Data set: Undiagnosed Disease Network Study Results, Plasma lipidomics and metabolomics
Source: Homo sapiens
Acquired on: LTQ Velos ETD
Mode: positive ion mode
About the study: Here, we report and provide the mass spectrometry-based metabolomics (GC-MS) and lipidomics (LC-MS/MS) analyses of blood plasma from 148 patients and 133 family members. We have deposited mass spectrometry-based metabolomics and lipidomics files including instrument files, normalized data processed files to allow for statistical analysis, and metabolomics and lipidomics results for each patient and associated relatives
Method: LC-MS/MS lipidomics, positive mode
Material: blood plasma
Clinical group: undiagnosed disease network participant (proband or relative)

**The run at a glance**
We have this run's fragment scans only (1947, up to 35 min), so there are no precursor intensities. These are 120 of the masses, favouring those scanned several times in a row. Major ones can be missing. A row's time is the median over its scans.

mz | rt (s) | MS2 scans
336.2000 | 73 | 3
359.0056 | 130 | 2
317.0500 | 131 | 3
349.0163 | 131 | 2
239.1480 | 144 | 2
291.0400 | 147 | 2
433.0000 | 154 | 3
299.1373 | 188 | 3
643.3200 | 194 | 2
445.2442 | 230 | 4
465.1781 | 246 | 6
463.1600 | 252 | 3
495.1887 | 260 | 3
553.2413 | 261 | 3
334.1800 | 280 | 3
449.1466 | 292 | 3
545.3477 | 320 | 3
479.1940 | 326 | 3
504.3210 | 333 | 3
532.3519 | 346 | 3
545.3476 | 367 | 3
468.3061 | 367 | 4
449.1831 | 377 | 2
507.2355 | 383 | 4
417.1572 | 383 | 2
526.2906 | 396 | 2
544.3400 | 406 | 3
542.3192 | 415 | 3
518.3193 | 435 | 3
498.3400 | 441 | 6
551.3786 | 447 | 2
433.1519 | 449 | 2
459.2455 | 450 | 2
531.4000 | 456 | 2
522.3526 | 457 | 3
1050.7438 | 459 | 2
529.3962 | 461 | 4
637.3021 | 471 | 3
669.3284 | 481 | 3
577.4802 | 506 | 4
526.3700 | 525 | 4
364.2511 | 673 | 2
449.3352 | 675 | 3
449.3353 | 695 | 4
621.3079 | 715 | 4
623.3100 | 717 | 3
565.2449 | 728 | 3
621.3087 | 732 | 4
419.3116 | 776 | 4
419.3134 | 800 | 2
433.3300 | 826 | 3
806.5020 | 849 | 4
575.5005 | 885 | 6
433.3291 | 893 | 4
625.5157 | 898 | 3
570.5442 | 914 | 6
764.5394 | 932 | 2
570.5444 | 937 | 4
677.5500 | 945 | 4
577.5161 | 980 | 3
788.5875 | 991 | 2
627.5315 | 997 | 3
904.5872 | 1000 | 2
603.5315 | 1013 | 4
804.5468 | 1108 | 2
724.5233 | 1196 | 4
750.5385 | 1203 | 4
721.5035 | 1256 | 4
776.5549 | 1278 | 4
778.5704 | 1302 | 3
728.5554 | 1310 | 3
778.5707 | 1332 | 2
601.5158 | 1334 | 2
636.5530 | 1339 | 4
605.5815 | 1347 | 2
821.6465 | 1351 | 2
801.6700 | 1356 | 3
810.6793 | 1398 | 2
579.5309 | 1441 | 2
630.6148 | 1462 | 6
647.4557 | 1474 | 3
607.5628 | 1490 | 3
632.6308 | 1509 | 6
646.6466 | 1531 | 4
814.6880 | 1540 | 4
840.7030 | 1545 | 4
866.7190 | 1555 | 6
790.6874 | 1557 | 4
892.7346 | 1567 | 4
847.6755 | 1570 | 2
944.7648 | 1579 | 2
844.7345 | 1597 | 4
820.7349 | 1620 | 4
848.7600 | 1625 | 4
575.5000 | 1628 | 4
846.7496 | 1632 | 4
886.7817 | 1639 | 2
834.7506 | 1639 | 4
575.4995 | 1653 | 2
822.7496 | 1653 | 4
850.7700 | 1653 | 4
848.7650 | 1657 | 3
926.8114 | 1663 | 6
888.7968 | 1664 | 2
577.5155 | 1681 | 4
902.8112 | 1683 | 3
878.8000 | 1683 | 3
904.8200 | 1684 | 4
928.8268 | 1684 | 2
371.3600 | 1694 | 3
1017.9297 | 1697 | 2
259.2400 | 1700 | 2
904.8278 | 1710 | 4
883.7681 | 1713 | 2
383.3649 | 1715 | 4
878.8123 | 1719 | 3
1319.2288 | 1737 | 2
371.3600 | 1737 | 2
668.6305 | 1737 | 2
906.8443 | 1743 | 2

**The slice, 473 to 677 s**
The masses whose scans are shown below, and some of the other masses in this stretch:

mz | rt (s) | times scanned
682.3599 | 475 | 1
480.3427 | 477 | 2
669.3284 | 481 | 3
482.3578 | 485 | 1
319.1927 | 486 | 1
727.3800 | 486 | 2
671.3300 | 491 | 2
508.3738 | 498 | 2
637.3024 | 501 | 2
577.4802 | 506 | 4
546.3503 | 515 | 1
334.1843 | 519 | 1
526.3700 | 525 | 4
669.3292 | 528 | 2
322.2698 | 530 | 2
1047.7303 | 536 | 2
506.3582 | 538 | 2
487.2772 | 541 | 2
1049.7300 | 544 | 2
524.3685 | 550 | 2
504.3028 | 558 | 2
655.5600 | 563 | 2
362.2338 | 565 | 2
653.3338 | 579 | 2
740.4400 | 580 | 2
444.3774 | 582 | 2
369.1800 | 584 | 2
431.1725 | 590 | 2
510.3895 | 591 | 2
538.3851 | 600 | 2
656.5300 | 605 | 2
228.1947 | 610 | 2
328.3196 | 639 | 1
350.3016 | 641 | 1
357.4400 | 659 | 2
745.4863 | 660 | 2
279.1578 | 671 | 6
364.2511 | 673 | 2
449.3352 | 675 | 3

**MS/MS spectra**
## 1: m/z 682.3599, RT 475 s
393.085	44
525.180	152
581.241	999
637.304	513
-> Precursor loses C2H7N to 637.304. Candidate ion formulas, none certain: C31H56NO15+, score 0.76. Under C31H56NO15+: peaks explained: 637.304 C29H49O15+, 581.241 C25H41O15+, 525.180 C21H33O15+, 393.085 C11H21O15+. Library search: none.

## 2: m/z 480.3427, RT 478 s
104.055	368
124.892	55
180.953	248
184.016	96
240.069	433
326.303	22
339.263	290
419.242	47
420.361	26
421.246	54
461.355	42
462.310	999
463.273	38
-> Ion formula probably C24H51NO6P+. This scan alone may not settle the call.

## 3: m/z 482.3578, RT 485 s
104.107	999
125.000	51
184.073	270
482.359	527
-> Likely the lipid LPC O-16:0 (C24H52NO6P, [M+H]+). Estimated probability 0.84.
Assigned peaks: 482.359: C24H53NO6P+ (precursor) | 184.073: C5H15NO4P+ | 125.000: C2H6O4P+ | 104.107: C5H14NO+

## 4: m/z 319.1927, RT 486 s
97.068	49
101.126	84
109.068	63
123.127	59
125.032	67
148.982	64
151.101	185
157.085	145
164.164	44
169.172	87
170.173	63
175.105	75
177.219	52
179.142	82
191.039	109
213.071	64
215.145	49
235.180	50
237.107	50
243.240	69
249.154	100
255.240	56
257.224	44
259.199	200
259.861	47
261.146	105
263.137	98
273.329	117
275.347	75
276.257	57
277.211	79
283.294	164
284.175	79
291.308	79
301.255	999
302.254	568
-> Ion formula probably C15H28NO6+. What was isolated is the M+1 isotope of that ion.

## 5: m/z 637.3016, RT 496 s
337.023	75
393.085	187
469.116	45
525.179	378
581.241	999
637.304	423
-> Ion formula probably C33H51O8P2+. Another ion of the same compound would help confirm this. Estimated probability 0.68.
Assigned peaks: 637.304: C33H51O8P2+ (precursor) | 581.241: C29H43O8P2+ (C4H8 lost) | 525.179: C25H35O8P2+ | 469.116: C21H27O8P2+ | 393.085: C15H23O8P2+ | 337.023: C11H15O8P2+

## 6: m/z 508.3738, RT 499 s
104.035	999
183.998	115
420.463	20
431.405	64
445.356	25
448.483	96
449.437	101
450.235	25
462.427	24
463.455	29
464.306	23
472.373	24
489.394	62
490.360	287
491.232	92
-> Ion formula probably C26H55NO6P+. Estimated probability 0.56.
Assigned peaks: 104.035: C3H6NO3+

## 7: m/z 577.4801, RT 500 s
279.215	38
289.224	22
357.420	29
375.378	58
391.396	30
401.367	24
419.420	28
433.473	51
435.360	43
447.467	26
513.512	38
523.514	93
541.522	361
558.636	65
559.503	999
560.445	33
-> Ion formula C36H65O5+; adduct and structure open. This scan alone may not settle the call. Some main peaks are unassigned, so the spectrum may be mixed.

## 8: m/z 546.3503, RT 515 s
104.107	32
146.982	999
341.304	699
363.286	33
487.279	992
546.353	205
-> Likely the lipid LPC 18:0 (C26H54NO7P, [M+Na]+). Estimated probability 0.74.
Assigned peaks: 546.353: C26H54NNaO7P+ (precursor) | 487.279: C23H45NaO7P+ (C3H9N lost) | 341.304: C21H41O3+ | 146.982: C2H5NaO4P+

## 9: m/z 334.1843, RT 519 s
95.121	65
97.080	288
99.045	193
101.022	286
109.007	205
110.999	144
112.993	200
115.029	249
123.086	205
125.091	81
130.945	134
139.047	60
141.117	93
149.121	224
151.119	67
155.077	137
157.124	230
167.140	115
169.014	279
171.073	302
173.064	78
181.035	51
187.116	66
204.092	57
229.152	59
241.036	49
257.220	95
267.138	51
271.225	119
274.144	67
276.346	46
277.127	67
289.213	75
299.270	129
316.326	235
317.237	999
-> Ion formula C15H28NO7+; adduct and structure open. This scan alone may not settle the call. Some main peaks are unassigned, so the spectrum may be mixed.

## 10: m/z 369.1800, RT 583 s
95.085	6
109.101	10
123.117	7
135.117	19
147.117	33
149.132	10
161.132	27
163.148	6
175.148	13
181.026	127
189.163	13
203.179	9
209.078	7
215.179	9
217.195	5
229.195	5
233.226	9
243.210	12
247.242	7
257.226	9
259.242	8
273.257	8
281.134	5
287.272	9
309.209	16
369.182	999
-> Small ions: 161.132 C12H17+, 149.132 C11H17+, 147.117 C11H15+, 135.117 C10H15+, 123.117 C9H15+, 109.101 C8H13+. Candidate ion formulas, none certain: C19H30O5P+, score 0.25. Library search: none.

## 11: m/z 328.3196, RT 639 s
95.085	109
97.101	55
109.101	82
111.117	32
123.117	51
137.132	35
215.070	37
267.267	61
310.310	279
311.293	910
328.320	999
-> Likely NAE 18:0, CCCCCCCCCCCCCCCCCC(=O)NCCO or a close isomer (C20H41NO2, [M+H]+). Estimated probability 0.70.
Assigned peaks: 328.320: C20H42NO2+ (precursor) | 311.293: C20H39O2+ (NH3 lost) | 310.310: C20H40NO+ (H2O lost) | 267.267: C18H35O+ (C2H7NO lost) | 123.117: C9H15+ | 109.101: C8H13+ | 97.101: C7H13+ | 95.085: C7H11+

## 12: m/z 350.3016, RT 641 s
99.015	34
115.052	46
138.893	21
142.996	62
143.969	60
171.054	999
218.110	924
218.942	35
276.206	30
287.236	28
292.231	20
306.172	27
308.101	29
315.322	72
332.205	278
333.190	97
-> Comes out with scan 11, and together they fit one molecule, C20H41NO2, as [M+H]+ there and [M+Na]+ here. The ion is then C20H41NNaO2+.

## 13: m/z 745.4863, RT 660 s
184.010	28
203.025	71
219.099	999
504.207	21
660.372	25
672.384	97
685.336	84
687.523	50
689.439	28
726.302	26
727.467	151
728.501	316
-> [M+NH4]+ of C44H61N3O6; a weak lead is CC(C)(C)c1cc(O)ccc1Cn1c(=O)n(Cc2cc(C(C)(C)C)c(O)c(C(C)(C)C)c2)c(=O)n(Cc2cc(C(C)(C)C)c(O)c(C(C)(C)C)c2)c1=O or something close to it. Another ion of the same compound would help confirm this. Estimated probability 0.51.
Assigned peaks: 219.099: C11H13N3O2+•

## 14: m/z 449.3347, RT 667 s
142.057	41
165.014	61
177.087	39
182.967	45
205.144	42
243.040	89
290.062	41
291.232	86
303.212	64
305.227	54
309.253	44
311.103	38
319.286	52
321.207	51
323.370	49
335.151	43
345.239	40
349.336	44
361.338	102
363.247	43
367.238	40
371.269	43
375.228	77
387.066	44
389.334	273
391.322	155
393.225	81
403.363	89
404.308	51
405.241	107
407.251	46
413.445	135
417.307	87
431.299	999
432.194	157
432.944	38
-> Ion formula probably C26H45N2O4+. This scan alone may not settle the call.

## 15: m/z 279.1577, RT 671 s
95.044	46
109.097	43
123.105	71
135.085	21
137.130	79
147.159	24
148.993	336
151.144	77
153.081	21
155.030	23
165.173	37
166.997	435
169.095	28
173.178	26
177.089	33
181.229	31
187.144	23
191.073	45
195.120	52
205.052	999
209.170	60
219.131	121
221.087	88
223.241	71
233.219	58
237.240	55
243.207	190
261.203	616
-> Ion formula C16H23O4+; adduct and structure open. This scan alone may not settle the call. Some main peaks are unassigned, so the spectrum may be mixed.

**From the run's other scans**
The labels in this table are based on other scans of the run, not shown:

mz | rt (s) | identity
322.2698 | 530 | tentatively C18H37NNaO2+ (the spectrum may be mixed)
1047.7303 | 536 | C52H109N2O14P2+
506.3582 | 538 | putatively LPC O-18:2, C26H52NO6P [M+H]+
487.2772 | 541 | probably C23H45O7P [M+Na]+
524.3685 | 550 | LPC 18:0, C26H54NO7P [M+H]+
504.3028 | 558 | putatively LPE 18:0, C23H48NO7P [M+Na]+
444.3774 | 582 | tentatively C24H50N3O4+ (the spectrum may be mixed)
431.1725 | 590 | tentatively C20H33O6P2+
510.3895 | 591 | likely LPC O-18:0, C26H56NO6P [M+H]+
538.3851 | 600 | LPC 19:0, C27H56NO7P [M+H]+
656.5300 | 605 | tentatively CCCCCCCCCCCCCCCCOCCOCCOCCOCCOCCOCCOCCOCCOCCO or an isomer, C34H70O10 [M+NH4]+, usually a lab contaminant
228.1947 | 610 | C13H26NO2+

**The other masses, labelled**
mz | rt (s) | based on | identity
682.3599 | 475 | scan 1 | not assigned
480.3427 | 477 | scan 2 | tentatively C24H51NO6P+
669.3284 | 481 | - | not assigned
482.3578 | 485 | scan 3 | likely LPC O-16:0, C24H52NO6P [M+H]+
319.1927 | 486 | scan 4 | perhaps an isotope peak of C15H28NO6+
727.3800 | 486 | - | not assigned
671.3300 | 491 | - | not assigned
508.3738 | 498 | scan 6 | tentatively C26H55NO6P+
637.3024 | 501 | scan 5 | tentatively C33H51O8P2+
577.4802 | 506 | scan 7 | probably C36H65O5+ (the spectrum may be mixed)
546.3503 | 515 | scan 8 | likely LPC 18:0, C26H54NO7P [M+Na]+
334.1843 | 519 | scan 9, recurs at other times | probably C15H28NO7+ (the spectrum may be mixed) (perhaps background, or a peak's tail)
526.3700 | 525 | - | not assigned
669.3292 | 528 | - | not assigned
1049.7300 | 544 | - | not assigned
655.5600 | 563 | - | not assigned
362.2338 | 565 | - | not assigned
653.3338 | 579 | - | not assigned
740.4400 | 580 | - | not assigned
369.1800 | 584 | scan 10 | not assigned
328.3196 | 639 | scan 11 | likely NAE 18:0 or an isomer, C20H41NO2 [M+H]+
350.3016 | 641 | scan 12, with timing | probably [M+Na]+ of the molecule that gives 328.3196 (likely NAE 18:0 or an isomer)
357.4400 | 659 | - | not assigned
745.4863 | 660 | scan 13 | tentatively CC(C)(C)c1cc(O)ccc1Cn1c(=O)n(Cc2cc(C(C)(C)C)c(O)c(C(C)(C)C)c2)c(=O)n(Cc2cc(C(C)(C)C)c(O)c(C(C)(C)C)c2)c1=O or an isomer, C44H61N3O6 [M+NH4]+, usually a lab contaminant
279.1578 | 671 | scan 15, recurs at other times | probably C16H23O4+ (the spectrum may be mixed) (perhaps background, or a peak's tail)
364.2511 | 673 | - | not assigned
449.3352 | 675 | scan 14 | tentatively C26H45N2O4+

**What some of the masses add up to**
- At 639 s, 2 masses probably come from one molecule, likely NAE 18:0 or an isomer (C20H41NO2): 328.3196 [M+H]+ and 350.3016 [M+Na]+.